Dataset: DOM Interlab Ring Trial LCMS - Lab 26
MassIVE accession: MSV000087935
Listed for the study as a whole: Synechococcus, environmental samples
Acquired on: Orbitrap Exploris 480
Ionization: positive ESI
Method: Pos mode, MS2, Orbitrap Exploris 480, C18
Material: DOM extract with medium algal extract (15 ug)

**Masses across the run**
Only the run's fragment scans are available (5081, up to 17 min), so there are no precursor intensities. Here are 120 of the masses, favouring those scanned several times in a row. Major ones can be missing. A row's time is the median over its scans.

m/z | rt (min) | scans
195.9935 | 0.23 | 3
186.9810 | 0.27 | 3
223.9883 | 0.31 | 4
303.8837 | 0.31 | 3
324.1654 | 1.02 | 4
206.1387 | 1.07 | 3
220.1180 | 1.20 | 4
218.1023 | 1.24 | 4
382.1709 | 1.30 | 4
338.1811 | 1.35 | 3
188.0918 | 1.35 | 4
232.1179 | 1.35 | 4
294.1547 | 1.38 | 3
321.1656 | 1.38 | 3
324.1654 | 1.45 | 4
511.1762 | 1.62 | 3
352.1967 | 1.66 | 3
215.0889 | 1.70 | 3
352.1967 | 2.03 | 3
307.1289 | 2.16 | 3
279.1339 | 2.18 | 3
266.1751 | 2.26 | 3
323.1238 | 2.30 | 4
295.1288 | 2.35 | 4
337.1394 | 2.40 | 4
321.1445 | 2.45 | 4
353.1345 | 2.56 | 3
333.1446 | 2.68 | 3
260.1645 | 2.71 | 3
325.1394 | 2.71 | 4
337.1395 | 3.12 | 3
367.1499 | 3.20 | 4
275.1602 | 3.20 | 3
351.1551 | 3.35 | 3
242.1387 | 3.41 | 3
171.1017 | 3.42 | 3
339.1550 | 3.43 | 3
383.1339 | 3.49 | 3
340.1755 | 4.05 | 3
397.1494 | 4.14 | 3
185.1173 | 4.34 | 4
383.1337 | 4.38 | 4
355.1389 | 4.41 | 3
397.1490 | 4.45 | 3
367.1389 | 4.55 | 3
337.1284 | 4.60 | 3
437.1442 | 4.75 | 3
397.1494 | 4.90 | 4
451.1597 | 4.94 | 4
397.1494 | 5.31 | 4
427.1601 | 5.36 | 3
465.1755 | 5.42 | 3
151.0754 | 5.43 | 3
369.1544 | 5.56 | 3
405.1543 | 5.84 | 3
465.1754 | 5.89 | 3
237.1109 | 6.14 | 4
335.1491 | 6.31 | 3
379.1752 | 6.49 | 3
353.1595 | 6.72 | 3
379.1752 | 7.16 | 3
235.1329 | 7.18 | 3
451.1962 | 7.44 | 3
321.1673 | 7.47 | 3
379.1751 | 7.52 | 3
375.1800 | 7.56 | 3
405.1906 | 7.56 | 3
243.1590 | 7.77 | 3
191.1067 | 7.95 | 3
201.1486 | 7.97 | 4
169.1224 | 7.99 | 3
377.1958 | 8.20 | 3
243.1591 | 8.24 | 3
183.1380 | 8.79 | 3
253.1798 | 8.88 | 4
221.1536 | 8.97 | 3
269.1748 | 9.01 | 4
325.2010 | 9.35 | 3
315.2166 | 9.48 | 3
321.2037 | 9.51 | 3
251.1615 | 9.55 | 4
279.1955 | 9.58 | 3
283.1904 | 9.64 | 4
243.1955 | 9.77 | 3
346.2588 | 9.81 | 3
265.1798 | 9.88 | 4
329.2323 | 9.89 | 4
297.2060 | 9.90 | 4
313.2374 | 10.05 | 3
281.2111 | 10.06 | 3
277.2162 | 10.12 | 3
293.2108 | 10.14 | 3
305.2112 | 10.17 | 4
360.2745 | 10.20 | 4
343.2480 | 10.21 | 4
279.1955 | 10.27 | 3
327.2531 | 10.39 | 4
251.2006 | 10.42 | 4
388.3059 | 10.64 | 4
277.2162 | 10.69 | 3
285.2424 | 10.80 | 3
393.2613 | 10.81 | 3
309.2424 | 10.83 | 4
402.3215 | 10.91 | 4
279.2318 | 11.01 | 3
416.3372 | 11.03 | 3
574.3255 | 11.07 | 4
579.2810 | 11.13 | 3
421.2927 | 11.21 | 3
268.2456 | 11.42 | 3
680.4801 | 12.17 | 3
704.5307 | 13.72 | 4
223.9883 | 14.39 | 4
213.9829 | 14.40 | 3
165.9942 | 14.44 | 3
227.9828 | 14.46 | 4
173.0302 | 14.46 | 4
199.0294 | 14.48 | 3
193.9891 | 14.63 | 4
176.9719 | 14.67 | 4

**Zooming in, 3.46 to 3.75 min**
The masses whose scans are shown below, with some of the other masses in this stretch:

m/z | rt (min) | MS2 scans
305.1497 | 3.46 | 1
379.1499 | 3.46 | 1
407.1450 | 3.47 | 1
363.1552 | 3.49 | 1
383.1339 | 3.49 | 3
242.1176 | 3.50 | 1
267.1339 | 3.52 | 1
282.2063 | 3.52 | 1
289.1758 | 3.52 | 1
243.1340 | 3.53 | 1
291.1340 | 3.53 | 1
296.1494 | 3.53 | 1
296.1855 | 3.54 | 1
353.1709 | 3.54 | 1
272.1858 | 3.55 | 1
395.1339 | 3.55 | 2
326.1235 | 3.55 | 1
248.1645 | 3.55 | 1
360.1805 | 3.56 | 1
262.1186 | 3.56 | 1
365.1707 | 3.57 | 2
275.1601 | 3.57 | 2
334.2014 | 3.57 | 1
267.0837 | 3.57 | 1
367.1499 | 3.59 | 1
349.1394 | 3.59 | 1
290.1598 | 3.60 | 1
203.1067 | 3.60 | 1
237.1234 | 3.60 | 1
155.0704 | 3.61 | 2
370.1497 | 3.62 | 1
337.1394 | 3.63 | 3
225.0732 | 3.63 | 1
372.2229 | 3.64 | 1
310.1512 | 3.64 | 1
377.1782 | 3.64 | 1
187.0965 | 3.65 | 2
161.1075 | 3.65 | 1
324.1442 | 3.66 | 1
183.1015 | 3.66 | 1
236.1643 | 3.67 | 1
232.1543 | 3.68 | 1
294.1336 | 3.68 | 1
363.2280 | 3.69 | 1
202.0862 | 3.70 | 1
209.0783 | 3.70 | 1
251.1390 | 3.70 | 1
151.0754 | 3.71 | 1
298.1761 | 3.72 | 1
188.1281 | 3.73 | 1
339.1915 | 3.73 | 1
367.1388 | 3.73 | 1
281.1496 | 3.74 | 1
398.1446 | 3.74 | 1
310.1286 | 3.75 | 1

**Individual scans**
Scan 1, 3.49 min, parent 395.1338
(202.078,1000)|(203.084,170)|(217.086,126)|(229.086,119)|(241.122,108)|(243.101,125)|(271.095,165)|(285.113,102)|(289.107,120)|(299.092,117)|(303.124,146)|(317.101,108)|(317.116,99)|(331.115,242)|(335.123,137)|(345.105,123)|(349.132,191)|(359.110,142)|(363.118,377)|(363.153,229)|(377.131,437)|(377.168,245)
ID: No formula scored well. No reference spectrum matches.

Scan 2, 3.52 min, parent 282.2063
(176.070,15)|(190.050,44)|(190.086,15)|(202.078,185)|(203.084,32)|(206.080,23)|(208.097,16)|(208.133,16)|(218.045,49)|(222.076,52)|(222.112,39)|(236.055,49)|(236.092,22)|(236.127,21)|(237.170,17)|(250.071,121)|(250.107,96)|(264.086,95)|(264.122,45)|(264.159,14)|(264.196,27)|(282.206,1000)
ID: Ion formula probably C16H28NO3+.

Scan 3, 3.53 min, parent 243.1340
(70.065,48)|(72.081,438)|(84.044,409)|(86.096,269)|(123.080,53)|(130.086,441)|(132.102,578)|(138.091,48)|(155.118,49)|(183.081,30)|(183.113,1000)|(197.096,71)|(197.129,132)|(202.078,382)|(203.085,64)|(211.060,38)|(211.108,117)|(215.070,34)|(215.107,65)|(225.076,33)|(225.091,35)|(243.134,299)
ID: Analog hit: Pyroglutamylvaline | CC(C)C(NC(=O)C1CCC(=O)N1)C(=O)O | [M+H]+ | delta +14.0157 | +CH2. Likely C11H18N2O4, observed as [M+H]+. Suggests one more CH2 (methylated form or homolog). Treat the relationship as a lead only.
Peak assignments: 70.065: C4H8N+ | 72.081: C4H10N+ | 84.044: C4H6NO+ | 86.096: C5H12N+ | 130.086: C6H12NO2+ | 132.102: C6H14NO2+ | 138.091: C8H12NO+ | 155.118: C8H15N2O+ | 183.113: C9H15N2O2+ | 197.129: C10H17N2O2+ | 211.108: C10H15N2O3+ | 243.134: precursor

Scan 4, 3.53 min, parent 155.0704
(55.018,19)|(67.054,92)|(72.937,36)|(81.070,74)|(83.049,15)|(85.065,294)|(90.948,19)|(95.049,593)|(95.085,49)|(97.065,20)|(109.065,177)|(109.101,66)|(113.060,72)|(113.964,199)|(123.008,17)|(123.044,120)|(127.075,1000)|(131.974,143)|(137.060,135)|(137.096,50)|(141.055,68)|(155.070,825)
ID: The ion is C8H11O3+. Confidence 0.99.
Peak assignments: 67.054: C5H7+ | 81.070: C6H9+ | 85.065: C5H9O+ | 95.049: C6H7O+ | 109.065: C7H9O+ | 113.060: C6H9O2+ | 123.044: C7H7O2+ | 127.075: C7H11O2+ | 137.060: C8H9O2+ | 141.055: C7H9O3+ | 155.070: precursor

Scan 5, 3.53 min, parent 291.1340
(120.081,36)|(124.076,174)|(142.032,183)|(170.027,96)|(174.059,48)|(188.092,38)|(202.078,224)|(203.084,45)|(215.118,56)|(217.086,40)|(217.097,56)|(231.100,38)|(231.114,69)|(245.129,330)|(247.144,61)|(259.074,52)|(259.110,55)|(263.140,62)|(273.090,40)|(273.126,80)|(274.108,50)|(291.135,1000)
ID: The ion is C15H19N2O4+. Confidence 0.99.
Peak assignments: 120.081: C8H10N+ | 124.076: C7H10NO+ | 188.092: C8H14NO4+ | 215.118: C13H15N2O+ | 217.086: C13H13O3+ | 217.097: C12H13N2O2+ | 231.114: C13H15N2O2+ | 245.129: C14H17N2O2+ | 247.144: C14H19N2O2+ | 274.108: C15H16NO4+ | 291.135: precursor

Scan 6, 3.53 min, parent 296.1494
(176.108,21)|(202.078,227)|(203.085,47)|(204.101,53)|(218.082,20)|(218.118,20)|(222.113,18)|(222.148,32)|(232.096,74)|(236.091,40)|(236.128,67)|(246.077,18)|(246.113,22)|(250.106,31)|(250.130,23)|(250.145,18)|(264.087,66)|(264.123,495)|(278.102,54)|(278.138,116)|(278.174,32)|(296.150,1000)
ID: Ion C15H22NO5+, likely [M+H]+ of C15H21NO5; structure open. Confidence 0.87.
Peak assignments: 176.108: C11H14NO+ | 204.101: C12H14NO2+ | 218.082: C12H12NO3+ | 218.118: C13H16NO2+ | 222.148: C13H20NO2+ | 232.096: C13H14NO3+ | 236.091: C12H14NO4+ | 236.128: C13H18NO3+ | 246.113: C14H16NO3+ | 264.123: C14H18NO4+ | 278.138: C15H20NO4+ | 296.150: precursor

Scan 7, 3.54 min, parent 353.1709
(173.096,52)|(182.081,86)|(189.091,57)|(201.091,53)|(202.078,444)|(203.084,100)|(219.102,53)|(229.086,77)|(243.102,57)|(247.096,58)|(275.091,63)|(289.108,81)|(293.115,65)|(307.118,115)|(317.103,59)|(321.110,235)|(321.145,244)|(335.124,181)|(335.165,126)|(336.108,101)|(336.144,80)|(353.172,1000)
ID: Reads as calcium adduct ion (CaC11H29N4O6+). Confidence 0.61.

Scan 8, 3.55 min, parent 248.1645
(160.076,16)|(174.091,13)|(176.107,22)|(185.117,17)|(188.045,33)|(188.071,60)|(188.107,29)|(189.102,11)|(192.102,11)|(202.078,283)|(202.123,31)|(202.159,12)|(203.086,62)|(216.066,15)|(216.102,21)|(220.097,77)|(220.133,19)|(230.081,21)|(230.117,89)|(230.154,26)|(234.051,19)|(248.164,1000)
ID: Ion formula probably C15H22NO2+.

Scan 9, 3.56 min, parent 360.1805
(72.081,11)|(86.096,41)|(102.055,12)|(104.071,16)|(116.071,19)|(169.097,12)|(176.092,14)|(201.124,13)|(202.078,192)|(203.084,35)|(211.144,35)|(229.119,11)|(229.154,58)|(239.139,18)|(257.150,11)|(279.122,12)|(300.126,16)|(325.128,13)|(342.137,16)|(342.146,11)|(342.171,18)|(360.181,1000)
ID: Ion formula probably C20H26NO5+. This spectrum alone may not be enough to confirm it.

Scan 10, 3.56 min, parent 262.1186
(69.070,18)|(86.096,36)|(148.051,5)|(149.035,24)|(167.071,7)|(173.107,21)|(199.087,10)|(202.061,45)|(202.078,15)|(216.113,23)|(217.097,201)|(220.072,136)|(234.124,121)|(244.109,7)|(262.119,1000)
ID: Level 2: Imazapyr | C13H15N3O3 | [M+H]+ | CC(C)C1(C)N=C(c2ncccc2C(=O)O)NC1=O.
Peak assignments: 69.070: C5H9+ | 86.096: C5H12N+ | 148.051: C7H6N3O+ | 149.035: C7H5N2O2+ | 173.107: C11H13N2+ | 199.087: C12H11N2O+ | 202.061: C10H8N3O2+ | 216.113: C12H14N3O+ | 217.097: C12H13N2O2+ | 220.072: C10H10N3O3+ | 234.124: C12H16N3O2+ | 244.109: C13H14N3O2+ | 262.119: precursor

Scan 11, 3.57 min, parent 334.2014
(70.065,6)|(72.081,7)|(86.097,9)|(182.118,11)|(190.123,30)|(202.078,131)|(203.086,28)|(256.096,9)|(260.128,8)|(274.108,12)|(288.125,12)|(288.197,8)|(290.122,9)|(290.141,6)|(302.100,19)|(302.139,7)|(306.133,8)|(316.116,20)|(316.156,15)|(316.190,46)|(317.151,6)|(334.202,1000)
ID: Ion formula probably C19H28NO4+. Confidence 0.60.
Possible structures for C19H27NO4 [M+H]+ (probability): Drotebanol, COc1ccc2c(c1OC)C13CCN(C)C(C2)C1(O)CCC(O)C3 (0.50) | other (0.50)
Peak assignments: 70.065: C4H8N+ | 72.081: C4H10N+ | 86.097: C5H12N+ | 182.118: C10H16NO2+ | 190.123: C12H16NO+ | 260.128: C15H18NO3+ | 288.197: C18H26NO2+ | 316.190: C19H26NO3+ | 334.202: precursor

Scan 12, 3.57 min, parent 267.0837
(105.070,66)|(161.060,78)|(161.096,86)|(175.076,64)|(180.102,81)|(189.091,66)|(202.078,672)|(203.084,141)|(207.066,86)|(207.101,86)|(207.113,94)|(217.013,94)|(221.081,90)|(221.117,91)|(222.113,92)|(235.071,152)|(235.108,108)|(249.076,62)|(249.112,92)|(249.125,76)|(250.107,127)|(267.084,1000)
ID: Reads as calcium adduct ion (CaC11H19N2OS+). Confidence 0.51.

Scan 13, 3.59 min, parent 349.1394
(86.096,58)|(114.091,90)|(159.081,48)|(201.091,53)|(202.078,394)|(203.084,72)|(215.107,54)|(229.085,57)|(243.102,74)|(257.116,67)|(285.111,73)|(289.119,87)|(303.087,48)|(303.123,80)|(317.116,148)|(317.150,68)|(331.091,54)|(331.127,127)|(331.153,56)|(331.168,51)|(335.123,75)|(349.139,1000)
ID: Ion formula probably C17H21N2O6+. Confidence 0.54.
Peak assignments: 86.096: C5H12N+ | 114.091: C6H12NO+ | 159.081: C11H11O+ | 201.091: C13H13O2+ | 215.107: C14H15O2+ | 229.085: C14H13O3+ | 243.102: C15H15O3+ | 289.119: C15H17N2O4+ | 303.087: C16H15O6+ | 335.123: C16H19N2O6+ | 349.139: precursor

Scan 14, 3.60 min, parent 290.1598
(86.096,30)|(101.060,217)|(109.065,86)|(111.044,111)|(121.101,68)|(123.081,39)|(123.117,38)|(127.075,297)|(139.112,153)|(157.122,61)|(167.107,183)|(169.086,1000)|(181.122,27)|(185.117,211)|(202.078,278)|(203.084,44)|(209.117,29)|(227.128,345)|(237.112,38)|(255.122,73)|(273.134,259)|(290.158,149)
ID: The ion is C13H24NO6+. Confidence 0.99.
Peak assignments: 101.060: C5H9O2+ | 109.065: C7H9O+ | 111.044: C6H7O2+ | 121.101: C9H13+ | 127.075: C7H11O2+ | 139.112: C9H15O+ | 157.122: C9H17O2+ | 167.107: C10H15O2+ | 169.086: C9H13O3+ | 185.117: C10H17O3+ | 227.128: C12H19O4+ | 255.122: C13H19O5+ | 273.134: C13H21O6+ | 290.158: precursor

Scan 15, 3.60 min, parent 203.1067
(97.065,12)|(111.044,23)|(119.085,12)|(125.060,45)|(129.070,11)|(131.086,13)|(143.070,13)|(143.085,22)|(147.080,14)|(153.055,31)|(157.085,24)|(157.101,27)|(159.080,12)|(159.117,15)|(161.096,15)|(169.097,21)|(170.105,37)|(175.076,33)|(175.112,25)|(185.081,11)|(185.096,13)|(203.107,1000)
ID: Mass differences fit CO to 175.112, C2H4 to 175.076, CH2O2 to 157.101, C6H6 to 125.060. Fragments with one fitting formula: 159.117 C12H15+, 157.101 C12H13+, 143.085 C11H11+, 131.086 C10H11+, 129.070 C10H9+, 125.060 C7H9O2+, 119.085 C9H11+, 111.044 C6H7O2+, 97.065 C6H9O+. No formula scored well. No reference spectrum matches.

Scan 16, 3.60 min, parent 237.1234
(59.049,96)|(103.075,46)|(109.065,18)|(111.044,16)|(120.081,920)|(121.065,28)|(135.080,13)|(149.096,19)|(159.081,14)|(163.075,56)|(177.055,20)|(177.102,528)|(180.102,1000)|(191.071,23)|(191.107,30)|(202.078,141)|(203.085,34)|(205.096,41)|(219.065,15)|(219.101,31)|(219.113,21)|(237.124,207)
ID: Likely methyl (2S)-2-[(2-aminoacetyl)amino]-3-phenylpropanoate, COC(=O)C(Cc1ccccc1)NC(=O)CN or a close isomer (C12H16N2O3, [M+H]+). Confidence 0.73. Likely class: Carboxylic acids and derivatives.
Peak assignments: 59.049: C3H7O+ | 103.075: C5H11O2+ | 120.081: C8H10N+ | 163.075: C10H11O2+ | 177.102: C10H13N2O+ | 180.102: C10H14NO2+ | 237.124: precursor

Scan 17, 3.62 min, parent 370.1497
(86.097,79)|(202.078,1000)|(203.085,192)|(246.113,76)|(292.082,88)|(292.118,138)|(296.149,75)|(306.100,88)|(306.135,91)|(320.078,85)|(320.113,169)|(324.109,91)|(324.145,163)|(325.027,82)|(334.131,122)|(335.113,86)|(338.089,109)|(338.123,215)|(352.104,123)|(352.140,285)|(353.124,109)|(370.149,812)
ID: Ion formula probably C17H24NO8+. Confidence 0.72.
Peak assignments: 86.097: C5H12N+ | 246.113: C14H16NO3+ | 292.082: C14H14NO6+ | 292.118: C15H18NO5+ | 296.149: C15H22NO5+ | 320.113: C16H18NO6+ | 324.109: C15H18NO7+ | 324.145: C16H22NO6+ | 335.113: C17H19O7+ | 338.123: C16H20NO7+ | 352.140: C17H22NO7+ | 370.149: precursor

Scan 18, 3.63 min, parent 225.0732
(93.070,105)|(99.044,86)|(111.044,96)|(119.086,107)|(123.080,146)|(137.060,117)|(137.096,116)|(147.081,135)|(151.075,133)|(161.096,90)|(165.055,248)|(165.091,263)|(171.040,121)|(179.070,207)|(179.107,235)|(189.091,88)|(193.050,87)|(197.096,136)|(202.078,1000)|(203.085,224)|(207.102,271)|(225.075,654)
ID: Ion formula probably C9H14NaO5+.

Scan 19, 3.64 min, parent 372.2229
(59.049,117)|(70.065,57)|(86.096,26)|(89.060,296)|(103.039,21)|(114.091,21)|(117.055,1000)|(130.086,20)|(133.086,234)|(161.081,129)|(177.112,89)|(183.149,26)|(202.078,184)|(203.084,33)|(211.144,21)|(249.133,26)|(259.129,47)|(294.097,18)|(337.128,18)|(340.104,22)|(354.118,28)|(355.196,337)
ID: The ion is C15H34NO9+. Confidence 1.00. Likely class: Carboxylic acids and derivatives.
Peak assignments: 59.049: C3H7O+ | 89.060: C4H9O2+ | 117.055: C5H9O3+ | 133.086: C6H13O3+ | 161.081: C7H13O4+ | 177.112: C8H17O4+ | 355.196: C15H31O9+

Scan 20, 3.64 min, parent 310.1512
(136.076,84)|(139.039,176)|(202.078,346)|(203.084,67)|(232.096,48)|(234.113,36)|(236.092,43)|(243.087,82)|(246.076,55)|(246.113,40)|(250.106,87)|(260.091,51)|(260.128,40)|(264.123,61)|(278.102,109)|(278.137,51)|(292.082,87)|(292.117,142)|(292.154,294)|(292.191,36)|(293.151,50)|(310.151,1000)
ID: Reads as calcium adduct ion (CaC15H28NOS+). Confidence 0.59.

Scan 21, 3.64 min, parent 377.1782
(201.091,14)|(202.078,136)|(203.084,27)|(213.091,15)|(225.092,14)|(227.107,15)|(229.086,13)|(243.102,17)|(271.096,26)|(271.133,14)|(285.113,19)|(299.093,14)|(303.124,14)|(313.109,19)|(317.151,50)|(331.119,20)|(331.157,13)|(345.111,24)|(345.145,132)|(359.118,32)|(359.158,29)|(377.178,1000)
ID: The ion is C15H30NaO9+. This ion alone may not settle the call.

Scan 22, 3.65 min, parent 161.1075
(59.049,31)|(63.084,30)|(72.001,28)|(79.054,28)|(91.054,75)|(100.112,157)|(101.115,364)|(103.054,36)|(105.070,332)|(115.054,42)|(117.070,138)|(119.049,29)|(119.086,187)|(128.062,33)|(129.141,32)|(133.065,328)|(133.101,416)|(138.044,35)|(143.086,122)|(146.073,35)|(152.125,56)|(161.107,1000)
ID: The ion is C10H13N2+.

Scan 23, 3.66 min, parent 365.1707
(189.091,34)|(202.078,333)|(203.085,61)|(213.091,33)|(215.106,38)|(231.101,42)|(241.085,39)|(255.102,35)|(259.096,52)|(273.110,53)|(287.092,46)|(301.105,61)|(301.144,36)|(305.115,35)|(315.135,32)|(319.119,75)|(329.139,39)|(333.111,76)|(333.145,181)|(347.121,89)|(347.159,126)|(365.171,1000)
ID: The ion is C18H25N2O6+. This ion alone may not settle the call. Confidence 0.96.
Peak assignments: 189.091: C12H13O2+ | 213.091: C14H13O2+ | 215.106: C14H15O2+ | 231.101: C14H15O3+ | 241.085: C15H13O3+ | 255.102: C16H15O3+ | 259.096: C15H15O4+ | 287.092: C16H15O5+ | 315.135: C17H19N2O4+ | 333.145: C17H21N2O5+ | 347.159: C18H23N2O5+ | 365.171: precursor

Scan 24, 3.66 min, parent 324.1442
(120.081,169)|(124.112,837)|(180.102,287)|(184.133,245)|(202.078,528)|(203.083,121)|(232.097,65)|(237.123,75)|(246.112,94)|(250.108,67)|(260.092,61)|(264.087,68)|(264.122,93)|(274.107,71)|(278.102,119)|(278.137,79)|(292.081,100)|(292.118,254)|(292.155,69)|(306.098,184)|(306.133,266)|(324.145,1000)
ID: The ion is C16H22NO6+. Confidence 1.00.
Peak assignments: 120.081: C8H10N+ | 124.112: C8H14N+ | 180.102: C10H14NO2+ | 184.133: C10H18NO2+ | 232.097: C13H14NO3+ | 246.112: C14H16NO3+ | 250.108: C13H16NO4+ | 260.092: C14H14NO4+ | 264.087: C13H14NO5+ | 264.122: C14H18NO4+ | 274.107: C15H16NO4+ | 278.102: C14H16NO5+ | 292.118: C15H18NO5+ | 306.133: C16H20NO5+ | 324.145: precursor

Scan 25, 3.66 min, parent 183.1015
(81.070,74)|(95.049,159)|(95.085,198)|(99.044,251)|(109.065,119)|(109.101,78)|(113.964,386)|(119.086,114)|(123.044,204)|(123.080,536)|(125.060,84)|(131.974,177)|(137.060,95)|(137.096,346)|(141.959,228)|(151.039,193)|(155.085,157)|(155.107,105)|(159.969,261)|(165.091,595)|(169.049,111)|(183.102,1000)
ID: Ion C10H15O3+, likely [M+H]+ of C10H14O3; structure open. Confidence 0.77.
Peak assignments: 81.070: C6H9+ | 95.049: C6H7O+ | 95.085: C7H11+ | 99.044: C5H7O2+ | 109.065: C7H9O+ | 109.101: C8H13+ | 119.086: C9H11+ | 123.044: C7H7O2+ | 123.080: C8H11O+ | 125.060: C7H9O2+ | 137.060: C8H9O2+ | 137.096: C9H13O+ | 155.107: C9H15O2+ | 165.091: C10H13O2+ | 183.102: precursor

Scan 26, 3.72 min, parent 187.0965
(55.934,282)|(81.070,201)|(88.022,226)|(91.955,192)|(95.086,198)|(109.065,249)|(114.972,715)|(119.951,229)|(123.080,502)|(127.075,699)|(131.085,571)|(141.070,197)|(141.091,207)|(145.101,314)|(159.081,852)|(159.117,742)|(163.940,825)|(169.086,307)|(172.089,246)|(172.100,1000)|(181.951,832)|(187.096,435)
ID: Ion C9H15O4+, likely [M+H]+ of C9H14O4; structure open.

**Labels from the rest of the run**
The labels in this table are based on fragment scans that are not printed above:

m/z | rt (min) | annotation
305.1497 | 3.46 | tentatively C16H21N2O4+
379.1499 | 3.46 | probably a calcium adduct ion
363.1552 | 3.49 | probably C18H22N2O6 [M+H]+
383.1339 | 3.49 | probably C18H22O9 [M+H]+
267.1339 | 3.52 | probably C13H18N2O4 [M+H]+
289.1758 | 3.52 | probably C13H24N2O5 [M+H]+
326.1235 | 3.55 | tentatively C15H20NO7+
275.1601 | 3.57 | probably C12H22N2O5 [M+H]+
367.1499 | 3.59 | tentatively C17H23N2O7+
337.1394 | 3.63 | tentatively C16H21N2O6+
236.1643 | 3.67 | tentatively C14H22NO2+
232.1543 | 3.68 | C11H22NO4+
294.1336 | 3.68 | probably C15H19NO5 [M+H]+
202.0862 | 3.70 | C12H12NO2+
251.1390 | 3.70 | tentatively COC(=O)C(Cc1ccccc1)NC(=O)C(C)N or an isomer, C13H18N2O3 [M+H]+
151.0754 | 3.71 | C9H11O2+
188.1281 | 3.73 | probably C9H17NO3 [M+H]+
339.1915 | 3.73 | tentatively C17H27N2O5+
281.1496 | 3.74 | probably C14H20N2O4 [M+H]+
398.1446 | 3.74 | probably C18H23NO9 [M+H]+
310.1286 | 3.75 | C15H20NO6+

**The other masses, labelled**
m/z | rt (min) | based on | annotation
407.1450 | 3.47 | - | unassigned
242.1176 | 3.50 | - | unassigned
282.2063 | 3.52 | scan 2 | tentatively C16H28NO3+
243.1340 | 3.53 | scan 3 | probably C11H18N2O4 [M+H]+
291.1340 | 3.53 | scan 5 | C15H19N2O4+
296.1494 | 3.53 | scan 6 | probably C15H21NO5 [M+H]+
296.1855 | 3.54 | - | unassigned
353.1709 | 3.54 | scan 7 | probably a calcium adduct ion
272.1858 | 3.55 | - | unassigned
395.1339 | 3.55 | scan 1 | unassigned
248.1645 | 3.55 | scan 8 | tentatively C15H22NO2+
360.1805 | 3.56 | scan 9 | tentatively C20H26NO5+
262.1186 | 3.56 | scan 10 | putatively Imazapyr, C13H15N3O3 [M+H]+
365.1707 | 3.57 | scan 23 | probably C18H25N2O6+
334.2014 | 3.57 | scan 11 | tentatively C19H28NO4+
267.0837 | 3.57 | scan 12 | probably a calcium adduct ion
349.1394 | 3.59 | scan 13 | tentatively C17H21N2O6+
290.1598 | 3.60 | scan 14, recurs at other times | C13H24NO6+ (perhaps background, or a peak's tail)
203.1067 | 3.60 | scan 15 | unassigned
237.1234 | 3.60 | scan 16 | likely methyl (2S)-2-[(2-aminoacetyl)amino]-3-phenylpropanoate or an isomer, C12H16N2O3 [M+H]+
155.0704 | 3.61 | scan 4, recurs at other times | C8H11O3+ (perhaps background, or a peak's tail)
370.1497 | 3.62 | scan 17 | tentatively C17H24NO8+
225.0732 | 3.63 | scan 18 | tentatively C9H14NaO5+
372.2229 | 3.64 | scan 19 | C15H34NO9+
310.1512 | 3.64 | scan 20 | probably a calcium adduct ion
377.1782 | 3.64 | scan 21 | probably C15H30NaO9+
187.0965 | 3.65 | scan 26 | probably C9H14O4 [M+H]+
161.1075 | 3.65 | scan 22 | probably C10H13N2+
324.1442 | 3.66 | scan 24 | C16H22NO6+
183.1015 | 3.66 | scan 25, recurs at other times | probably C10H14O3 [M+H]+ (perhaps background, or a peak's tail)
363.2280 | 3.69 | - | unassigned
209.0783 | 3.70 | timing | probably [M+Na]+ of the molecule that gives 187.0965 (C9H14O4)
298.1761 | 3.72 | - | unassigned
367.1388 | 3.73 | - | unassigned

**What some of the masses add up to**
- At 3.65 min, 2 masses probably come from one molecule, C9H14O4: 187.0965 [M+H]+ and 209.0783 [M+Na]+.